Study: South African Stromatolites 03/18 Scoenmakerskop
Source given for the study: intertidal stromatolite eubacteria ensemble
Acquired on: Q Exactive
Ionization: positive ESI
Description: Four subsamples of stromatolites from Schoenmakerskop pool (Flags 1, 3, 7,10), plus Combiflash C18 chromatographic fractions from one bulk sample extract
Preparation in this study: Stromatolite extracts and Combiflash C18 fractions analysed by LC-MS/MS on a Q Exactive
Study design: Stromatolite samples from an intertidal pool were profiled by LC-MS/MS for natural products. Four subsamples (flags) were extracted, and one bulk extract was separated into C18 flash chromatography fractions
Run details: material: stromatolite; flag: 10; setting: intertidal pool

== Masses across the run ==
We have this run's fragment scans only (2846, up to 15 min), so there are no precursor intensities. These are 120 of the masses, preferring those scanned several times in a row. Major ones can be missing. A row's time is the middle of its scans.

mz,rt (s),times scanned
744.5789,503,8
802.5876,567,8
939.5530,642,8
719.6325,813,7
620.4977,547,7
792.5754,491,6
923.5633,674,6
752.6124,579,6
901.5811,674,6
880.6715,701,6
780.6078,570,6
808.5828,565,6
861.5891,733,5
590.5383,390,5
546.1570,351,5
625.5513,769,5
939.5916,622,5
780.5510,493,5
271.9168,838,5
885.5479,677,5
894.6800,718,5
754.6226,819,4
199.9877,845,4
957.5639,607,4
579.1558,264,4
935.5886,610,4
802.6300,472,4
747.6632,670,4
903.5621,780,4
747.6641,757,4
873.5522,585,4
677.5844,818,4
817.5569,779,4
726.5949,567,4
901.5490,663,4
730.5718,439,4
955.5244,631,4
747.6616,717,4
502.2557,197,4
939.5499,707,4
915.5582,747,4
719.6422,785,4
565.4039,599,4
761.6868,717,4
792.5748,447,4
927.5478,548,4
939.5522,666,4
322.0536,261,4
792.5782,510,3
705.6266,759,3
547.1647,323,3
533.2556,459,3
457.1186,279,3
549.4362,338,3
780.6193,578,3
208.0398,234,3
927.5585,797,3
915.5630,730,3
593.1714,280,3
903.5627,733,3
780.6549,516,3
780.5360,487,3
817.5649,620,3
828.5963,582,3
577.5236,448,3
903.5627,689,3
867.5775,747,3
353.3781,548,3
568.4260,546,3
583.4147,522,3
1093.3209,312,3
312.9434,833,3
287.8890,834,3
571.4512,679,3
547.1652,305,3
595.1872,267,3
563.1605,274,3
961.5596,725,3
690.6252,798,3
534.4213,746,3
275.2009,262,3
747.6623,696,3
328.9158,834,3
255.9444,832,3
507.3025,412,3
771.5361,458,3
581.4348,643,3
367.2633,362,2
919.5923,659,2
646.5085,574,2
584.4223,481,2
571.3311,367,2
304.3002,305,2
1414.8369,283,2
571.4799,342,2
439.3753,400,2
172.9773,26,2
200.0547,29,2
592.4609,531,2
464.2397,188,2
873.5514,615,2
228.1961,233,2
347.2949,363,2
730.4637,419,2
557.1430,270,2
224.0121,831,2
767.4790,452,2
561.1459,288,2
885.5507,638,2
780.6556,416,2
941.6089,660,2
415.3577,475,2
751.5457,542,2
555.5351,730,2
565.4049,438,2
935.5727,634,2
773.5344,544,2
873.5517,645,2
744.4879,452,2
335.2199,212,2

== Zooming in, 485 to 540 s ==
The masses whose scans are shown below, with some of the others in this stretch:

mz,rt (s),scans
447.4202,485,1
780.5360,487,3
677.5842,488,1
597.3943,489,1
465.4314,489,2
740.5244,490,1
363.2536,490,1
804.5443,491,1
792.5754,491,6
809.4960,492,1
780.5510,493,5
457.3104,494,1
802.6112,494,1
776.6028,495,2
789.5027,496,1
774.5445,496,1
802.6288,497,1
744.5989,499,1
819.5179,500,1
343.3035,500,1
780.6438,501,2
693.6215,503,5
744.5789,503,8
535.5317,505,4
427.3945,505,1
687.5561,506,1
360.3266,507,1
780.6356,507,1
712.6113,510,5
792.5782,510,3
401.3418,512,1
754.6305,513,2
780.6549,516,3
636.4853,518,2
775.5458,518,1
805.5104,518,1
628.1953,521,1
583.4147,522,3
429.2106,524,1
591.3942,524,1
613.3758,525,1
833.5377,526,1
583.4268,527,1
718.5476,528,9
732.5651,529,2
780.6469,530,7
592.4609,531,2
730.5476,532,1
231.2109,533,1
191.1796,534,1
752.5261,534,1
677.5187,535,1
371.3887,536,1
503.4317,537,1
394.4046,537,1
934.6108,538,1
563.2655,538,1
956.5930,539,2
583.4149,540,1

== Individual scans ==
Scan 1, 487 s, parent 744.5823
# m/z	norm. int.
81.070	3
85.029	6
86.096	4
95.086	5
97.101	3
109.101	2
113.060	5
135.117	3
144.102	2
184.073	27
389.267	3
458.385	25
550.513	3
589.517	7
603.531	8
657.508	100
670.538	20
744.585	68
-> Low-mass fragments fit 95.086 C7H11+, 85.029 C4H5O2+.

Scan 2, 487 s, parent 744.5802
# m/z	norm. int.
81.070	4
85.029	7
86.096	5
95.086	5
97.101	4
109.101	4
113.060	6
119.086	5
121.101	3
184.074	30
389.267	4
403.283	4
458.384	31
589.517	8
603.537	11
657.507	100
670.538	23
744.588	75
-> Low-mass fragments fit 113.060 C6H9O2+, 86.096 C5H12N+, 85.029 C4H5O2+.

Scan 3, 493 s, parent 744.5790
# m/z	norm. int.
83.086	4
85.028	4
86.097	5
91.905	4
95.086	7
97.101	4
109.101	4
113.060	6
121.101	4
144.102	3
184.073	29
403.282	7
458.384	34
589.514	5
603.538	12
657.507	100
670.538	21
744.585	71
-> Low-mass fragments fit 95.086 C7H11+, 86.097 C5H12N+.

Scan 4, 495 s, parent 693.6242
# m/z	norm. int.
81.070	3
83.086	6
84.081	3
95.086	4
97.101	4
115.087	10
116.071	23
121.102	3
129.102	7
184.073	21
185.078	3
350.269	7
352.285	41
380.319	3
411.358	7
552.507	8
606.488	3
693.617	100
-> Low-mass fragments fit 129.102 C6H13N2O+, 121.102 C9H13+, 116.071 C5H10NO2+, 115.087 C5H11N2O+, 97.101 C7H13+, 95.086 C7H11+, 84.081 C5H10N+, 83.086 C6H11+, 81.070 C6H9+.

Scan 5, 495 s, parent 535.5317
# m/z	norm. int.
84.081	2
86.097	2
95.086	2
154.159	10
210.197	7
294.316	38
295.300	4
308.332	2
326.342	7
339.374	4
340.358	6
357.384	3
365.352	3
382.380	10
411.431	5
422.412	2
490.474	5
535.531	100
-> Ion formula probably C33H67N4O+. (p = 0.56).
Assigned peaks: 84.081 C5H10N+; 86.097 C5H12N+; 95.086 C7H11+; 154.159 C10H20N+; 210.197 C12H24N3+; 294.316 C20H40N+; 295.300 C20H39O+; 308.332 C21H42N+; 326.342 C21H44NO+; 339.374 C22H47N2+ loss of C11H20N2O; 340.358 C22H46NO+ loss of C11H21N3; 357.384 C22H49N2O+ loss of C11H18N2; 365.352 C23H45N2O+ loss of C10H22N2; 382.380 C23H48N3O+ loss of C10H19N; 411.431 C26H55N2O+ loss of C7H12N2; 422.412 C26H52N3O+ loss of C7H15N; 490.474 C31H60N3O+ loss of C2H7N; 535.531 C33H67N4O+ precursor

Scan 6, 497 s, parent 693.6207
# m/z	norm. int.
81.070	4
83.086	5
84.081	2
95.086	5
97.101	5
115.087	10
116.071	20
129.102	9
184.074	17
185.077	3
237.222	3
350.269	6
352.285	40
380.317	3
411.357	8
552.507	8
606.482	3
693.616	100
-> Low-mass fragments fit 129.102 C6H13N2O+, 116.071 C5H10NO2+, 115.087 C5H11N2O+, 97.101 C7H13+, 95.086 C7H11+, 84.081 C5H10N+, 83.086 C6H11+, 81.070 C6H9+.

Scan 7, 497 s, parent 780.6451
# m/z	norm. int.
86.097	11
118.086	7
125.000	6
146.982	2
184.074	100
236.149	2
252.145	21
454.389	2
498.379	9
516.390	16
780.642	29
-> Low-mass fragments fit 118.086 C5H12NO2+, 86.097 C5H12N+.

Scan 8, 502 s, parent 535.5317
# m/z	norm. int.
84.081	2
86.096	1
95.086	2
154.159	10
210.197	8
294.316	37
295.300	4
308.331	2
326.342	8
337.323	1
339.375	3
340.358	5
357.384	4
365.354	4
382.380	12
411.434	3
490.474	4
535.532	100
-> Ion formula probably C33H67N4O+. (p = 0.56).
Assigned peaks: 84.081 C5H10N+; 95.086 C7H11+; 154.159 C10H20N+; 210.197 C12H24N3+; 294.316 C20H40N+; 295.300 C20H39O+; 308.331 C21H42N+; 326.342 C21H44NO+; 339.375 C22H47N2+ loss of C11H20N2O; 340.358 C22H46NO+ loss of C11H21N3; 357.384 C22H49N2O+ loss of C11H18N2; 365.354 C23H45N2O+ loss of C10H22N2; 382.380 C23H48N3O+ loss of C10H19N; 490.474 C31H60N3O+ loss of C2H7N; 535.532 C33H67N4O+ precursor

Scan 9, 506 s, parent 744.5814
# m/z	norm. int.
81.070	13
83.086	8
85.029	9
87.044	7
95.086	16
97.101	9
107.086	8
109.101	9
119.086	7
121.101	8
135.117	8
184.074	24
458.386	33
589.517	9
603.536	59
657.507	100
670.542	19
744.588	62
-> Candidate ion formulas, none certain: C45H78NO7+, score 0.08. Low-mass fragments fit 135.117 C10H15+, 121.101 C9H13+, 119.086 C9H11+, 109.101 C8H13+, 107.086 C8H11+, 97.101 C7H13+, 95.086 C7H11+, 87.044 C4H7O2+, 85.029 C4H5O2+, 83.086 C6H11+, 81.070 C6H9+.

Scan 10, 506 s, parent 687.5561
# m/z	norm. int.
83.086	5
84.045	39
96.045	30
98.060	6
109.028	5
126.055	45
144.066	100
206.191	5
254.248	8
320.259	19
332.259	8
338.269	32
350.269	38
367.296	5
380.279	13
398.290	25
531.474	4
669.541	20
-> C38H75N2O8+; most likely C38H74N2O8 as [M+H]+. No structure assigned. (p = 0.82).
Structure candidates for C38H74N2O8 [M+H]+, most likely first: CC(C)CCCCCCCCCCC(O)CC(=O)NC1C(O)OC(CO)C(O)C1NC(=O)CC(O)CCCCCCCCCCC(C)C (in silico): 0.06; CCCCCCCCCCCCCC(O)CC(=O)NC1C(O)OC(CO)C(O)C1NC(=O)CC(O)CCCCCCCCCCCCC (in silico): 0.05; other: 0.89
Assigned peaks: 83.086 C6H11+; 84.045 C4H6NO+; 96.045 C5H6NO+; 98.060 C5H8NO+; 109.028 C6H5O2+; 126.055 C6H8NO2+; 144.066 C6H10NO3+; 206.191 C14H24N+; 254.248 C16H32NO+; 320.259 C20H34NO2+; 332.259 C21H34NO2+; 338.269 C20H36NO3+; 350.269 C21H36NO3+; 367.296 C21H39N2O3+; 398.290 C22H40NO5+; 531.474 C30H63N2O5+ loss of C8H12O3; 669.541 C38H73N2O7+ loss of H2O

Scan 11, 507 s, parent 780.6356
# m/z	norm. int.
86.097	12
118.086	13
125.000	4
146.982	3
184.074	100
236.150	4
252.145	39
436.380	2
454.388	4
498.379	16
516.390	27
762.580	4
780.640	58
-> Low-mass fragments fit 118.086 C5H12NO2+, 86.097 C5H12N+.

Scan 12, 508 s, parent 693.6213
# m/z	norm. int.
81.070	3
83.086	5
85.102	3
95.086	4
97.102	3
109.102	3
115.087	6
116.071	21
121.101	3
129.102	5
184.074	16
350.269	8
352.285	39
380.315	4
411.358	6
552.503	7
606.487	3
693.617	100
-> Low-mass fragments fit 129.102 C6H13N2O+, 121.101 C9H13+, 116.071 C5H10NO2+, 115.087 C5H11N2O+, 109.102 C8H13+, 97.102 C7H13+, 95.086 C7H11+, 85.102 C6H13+, 83.086 C6H11+, 81.070 C6H9+.

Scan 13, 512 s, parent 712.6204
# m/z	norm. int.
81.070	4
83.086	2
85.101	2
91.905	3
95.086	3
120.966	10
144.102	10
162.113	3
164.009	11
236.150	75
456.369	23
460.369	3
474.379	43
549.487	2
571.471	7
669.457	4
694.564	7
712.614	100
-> Low-mass fragments fit 144.102 C7H14NO2+, 81.070 C6H9+.

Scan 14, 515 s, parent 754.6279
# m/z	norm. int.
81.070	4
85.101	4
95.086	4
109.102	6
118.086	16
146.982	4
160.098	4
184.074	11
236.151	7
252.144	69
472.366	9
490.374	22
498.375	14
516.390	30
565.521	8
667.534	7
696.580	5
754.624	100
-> Low-mass fragments fit 118.086 C5H12NO2+, 109.102 C8H13+, 95.086 C7H11+, 85.101 C6H13+, 81.070 C6H9+.

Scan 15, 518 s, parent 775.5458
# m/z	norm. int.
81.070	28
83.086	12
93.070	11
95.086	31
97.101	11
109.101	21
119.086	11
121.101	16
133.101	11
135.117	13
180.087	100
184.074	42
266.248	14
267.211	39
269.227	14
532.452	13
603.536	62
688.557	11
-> Low-mass fragments fit 135.117 C10H15+, 133.101 C10H13+, 121.101 C9H13+, 119.086 C9H11+, 109.101 C8H13+, 97.101 C7H13+, 95.086 C7H11+, 93.070 C7H9+, 83.086 C6H11+, 81.070 C6H9+.

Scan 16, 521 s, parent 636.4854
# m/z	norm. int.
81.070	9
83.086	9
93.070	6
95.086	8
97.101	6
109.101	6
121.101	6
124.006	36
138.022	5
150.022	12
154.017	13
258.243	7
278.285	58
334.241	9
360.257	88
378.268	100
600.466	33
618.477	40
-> C34H70NO7S+; most likely C34H69NO7S as [M+H]+. No structure assigned. (p = 0.77).
Assigned peaks: 81.070 C6H9+; 83.086 C6H11+; 93.070 C7H9+; 95.086 C7H11+; 97.101 C7H13+; 109.101 C8H13+; 121.101 C9H13+; 124.006 C2H6NO3S+; 138.022 C3H8NO3S+; 150.022 C4H8NO3S+; 154.017 C3H8NO4S+; 258.243 C15H32NO2+; 278.285 C19H36N+; 334.241 C17H36NO3S+; 360.257 C19H38NO3S+; 378.268 C19H40NO4S+; 600.466 C34H66NO5S+ loss of 2 H2O; 618.477 C34H68NO6S+ loss of H2O

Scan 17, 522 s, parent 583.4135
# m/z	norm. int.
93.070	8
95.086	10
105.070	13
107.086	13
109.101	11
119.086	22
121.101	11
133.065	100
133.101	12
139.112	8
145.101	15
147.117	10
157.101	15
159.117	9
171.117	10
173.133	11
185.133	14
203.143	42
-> Tentatively 4',4'-dihydroxyechinenone, CC(C=CC=C(C)C=CC1=C(C)C(=O)CCC1(C)C)=CC=CC=C(C)C=CC=C(C)C=CC1=C(C)C(O)(O)CCC1(C)C or a related isomer (C40H54O3, [M+H]+). (p = 0.51).
Structure candidates for C40H54O3 [M+H]+, most likely first: 4',4'-dihydroxyechinenone, CC(C=CC=C(C)C=CC1=C(C)C(=O)CCC1(C)C)=CC=CC=C(C)C=CC=C(C)C=CC1=C(C)C(O)(O)CCC1(C)C: 0.07; CC(C=CC=C(C)C=CC=C(C)C=CC(O)C(C)(C)O)=CC=CC=C(C)C=CC=C(C)C=CC1=C(C)C(=O)CCC1(C)C: 0.03; other: 0.90
Assigned peaks: 93.070 C7H9+; 95.086 C7H11+; 105.070 C8H9+; 107.086 C8H11+; 109.101 C8H13+; 119.086 C9H11+; 121.101 C9H13+; 133.065 C9H9O+; 133.101 C10H13+; 139.112 C9H15O+; 145.101 C11H13+; 147.117 C11H15+; 157.101 C12H13+; 159.117 C12H15+; 171.117 C13H15+; 173.133 C13H17+; 185.133 C14H17+; 203.143 C14H19O+

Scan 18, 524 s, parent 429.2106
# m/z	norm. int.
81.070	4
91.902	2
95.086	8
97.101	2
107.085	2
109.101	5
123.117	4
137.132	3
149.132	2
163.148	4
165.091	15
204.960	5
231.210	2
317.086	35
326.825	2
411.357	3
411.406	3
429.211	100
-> Ion formula probably C20H38NaO4S2+. (p = 0.51).
Assigned peaks: 81.070 C6H9+; 95.086 C7H11+; 97.101 C7H13+; 107.085 C8H11+; 109.101 C8H13+; 123.117 C9H15+; 137.132 C10H17+; 149.132 C11H17+; 163.148 C12H19+; 165.091 C10H13O2+; 204.960 C4H6NaO4S2+; 317.086 C12H22NaO4S2+ loss of C8H16; 429.211 C20H38NaO4S2+ precursor

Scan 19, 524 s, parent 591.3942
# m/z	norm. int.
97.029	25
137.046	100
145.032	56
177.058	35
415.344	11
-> Low-mass fragments fit 137.046 C5H5N4O+, 97.029 C5H5O2+.

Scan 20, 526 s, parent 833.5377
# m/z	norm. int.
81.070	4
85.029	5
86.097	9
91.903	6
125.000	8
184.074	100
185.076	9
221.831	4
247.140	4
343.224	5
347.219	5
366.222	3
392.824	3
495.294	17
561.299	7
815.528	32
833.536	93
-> Mass differences fit H2O to 815.528. Low-mass fragments fit 86.097 C5H12N+.

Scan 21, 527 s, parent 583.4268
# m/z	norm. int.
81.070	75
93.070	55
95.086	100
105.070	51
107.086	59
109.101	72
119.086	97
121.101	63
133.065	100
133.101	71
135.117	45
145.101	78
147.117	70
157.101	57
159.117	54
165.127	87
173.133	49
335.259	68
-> Candidate ion formulas, none certain: C39H55N2O2+, score 0.13. Low-mass fragments fit 173.133 C13H17+, 165.127 C11H17O+, 159.117 C12H15+, 157.101 C12H13+, 147.117 C11H15+, 145.101 C11H13+, 135.117 C10H15+, 133.101 C10H13+, 121.101 C9H13+, 119.086 C9H11+, 109.101 C8H13+, 107.086 C8H11+, 105.070 C8H9+, 95.086 C7H11+, 93.070 C7H9+, 81.070 C6H9+.

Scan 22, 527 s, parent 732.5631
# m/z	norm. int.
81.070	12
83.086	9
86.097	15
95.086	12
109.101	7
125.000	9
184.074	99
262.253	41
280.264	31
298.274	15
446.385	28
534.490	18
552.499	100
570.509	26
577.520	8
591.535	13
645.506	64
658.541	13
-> Mass differences fit C6H10O5 to 570.509, C6H12O6 to 552.499. Low-mass fragments fit 109.101 C8H13+, 95.086 C7H11+, 86.097 C5H12N+, 83.086 C6H11+, 81.070 C6H9+.

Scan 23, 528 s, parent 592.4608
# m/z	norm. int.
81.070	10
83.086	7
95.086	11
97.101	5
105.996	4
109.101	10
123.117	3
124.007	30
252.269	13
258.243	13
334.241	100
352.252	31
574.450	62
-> Tentatively CC(C)CCCCCCCCCCCC(O)C(CS(=O)(=O)O)NC(=O)C(O)CCCCCCCCCCC(C)C or a related isomer (C32H65NO6S, [M+H]+). (p = 0.51).
Structure candidates for C32H65NO6S [M+H]+, most likely first: CC(C)CCCCCCCCCCCC(O)C(CS(=O)(=O)O)NC(=O)C(O)CCCCCCCCCCC(C)C: 0.35; CCCCCCCCCCCCCCC(O)C(CS(=O)(=O)O)NC(=O)C(O)CCCCCCCCCCCCC: 0.12; other: 0.53
Assigned peaks: 81.070 C6H9+; 83.086 C6H11+; 95.086 C7H11+; 97.101 C7H13+; 105.996 C2H4NO2S+; 109.101 C8H13+; 124.007 C2H6NO3S+; 252.269 C17H34N+; 258.243 C15H32NO2+; 334.241 C17H36NO3S+; 352.252 C17H38NO4S+; 574.450 C32H64NO5S+ loss of H2O

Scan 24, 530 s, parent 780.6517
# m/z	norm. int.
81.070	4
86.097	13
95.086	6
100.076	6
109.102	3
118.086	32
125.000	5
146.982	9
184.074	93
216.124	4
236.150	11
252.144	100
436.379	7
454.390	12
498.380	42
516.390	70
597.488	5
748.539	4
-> Low-mass fragments fit 118.086 C5H12NO2+, 100.076 C5H10NO+, 95.086 C7H11+, 86.097 C5H12N+.

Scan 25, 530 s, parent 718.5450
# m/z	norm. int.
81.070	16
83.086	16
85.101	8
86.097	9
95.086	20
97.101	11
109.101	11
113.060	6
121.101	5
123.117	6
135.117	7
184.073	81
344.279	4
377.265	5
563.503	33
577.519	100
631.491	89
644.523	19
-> Low-mass fragments fit 135.117 C10H15+, 123.117 C9H15+, 113.060 C6H9O2+, 109.101 C8H13+, 97.101 C7H13+, 95.086 C7H11+, 86.097 C5H12N+, 85.101 C6H13+, 83.086 C6H11+, 81.070 C6H9+.

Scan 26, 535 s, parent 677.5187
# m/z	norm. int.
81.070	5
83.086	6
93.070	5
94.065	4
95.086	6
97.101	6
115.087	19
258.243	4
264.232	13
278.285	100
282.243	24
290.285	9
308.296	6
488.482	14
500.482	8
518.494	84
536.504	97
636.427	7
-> Low-mass fragments fit 115.087 C5H11N2O+, 97.101 C7H13+, 95.086 C7H11+, 83.086 C6H11+.

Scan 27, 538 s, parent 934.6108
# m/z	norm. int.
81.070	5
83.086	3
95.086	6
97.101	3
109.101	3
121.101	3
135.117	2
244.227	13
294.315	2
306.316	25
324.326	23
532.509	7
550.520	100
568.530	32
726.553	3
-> Low-mass fragments fit 95.086 C7H11+, 81.070 C6H9+.

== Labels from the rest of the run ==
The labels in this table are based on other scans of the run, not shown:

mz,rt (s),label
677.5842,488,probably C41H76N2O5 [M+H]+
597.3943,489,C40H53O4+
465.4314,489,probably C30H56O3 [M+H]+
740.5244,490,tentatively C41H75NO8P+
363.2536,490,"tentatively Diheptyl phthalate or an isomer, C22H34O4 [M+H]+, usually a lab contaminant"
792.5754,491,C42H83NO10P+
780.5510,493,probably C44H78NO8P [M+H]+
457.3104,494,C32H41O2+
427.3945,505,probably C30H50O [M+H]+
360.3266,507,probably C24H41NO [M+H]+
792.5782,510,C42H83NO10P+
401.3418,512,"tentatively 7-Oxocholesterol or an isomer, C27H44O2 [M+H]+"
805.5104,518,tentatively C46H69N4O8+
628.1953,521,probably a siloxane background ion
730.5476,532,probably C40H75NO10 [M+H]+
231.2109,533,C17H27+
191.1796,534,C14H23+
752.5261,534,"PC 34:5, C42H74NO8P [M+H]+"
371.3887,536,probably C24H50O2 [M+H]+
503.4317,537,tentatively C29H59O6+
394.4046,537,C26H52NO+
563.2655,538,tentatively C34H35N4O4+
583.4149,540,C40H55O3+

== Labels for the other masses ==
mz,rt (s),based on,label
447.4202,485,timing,probably [M+H-H2O]+ of the molecule that gives 465.4314 (C30H56O3)
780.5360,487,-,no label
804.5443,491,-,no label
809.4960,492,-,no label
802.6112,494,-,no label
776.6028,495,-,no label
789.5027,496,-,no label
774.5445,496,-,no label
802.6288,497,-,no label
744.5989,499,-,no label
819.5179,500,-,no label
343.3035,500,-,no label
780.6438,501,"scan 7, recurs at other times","no label (perhaps background, or a peak's tail)"
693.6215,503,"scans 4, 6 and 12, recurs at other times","no label (perhaps background, or a peak's tail)"
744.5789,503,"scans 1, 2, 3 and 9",no label
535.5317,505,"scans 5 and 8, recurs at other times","tentatively C33H67N4O+ (perhaps background, or a peak's tail)"
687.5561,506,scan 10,probably C38H74N2O8 [M+H]+
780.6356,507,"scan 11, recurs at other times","no label (perhaps background, or a peak's tail)"
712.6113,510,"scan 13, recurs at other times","no label (perhaps background, or a peak's tail)"
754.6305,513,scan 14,no label
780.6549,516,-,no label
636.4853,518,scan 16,probably C34H69NO7S [M+H]+
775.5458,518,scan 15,no label
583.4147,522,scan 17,"tentatively 4',4'-dihydroxyechinenone or an isomer, C40H54O3 [M+H]+"
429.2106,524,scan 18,tentatively C20H38NaO4S2+
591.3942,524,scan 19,no label
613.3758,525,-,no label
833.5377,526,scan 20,no label
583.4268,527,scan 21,no label
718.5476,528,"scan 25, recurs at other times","no label (perhaps background, or a peak's tail)"
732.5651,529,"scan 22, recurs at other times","no label (perhaps background, or a peak's tail)"
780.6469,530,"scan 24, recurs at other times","no label (perhaps background, or a peak's tail)"
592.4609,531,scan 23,"tentatively CC(C)CCCCCCCCCCCC(O)C(CS(=O)(=O)O)NC(=O)C(O)CCCCCCCCCCC(C)C or an isomer, C32H65NO6S [M+H]+"
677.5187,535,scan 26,no label
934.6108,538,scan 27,no label
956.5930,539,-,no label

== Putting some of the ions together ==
- At 489 s, 2 masses probably come from one molecule, C30H56O3: 465.4314 [M+H]+ and 447.4202 [M+H-H2O]+.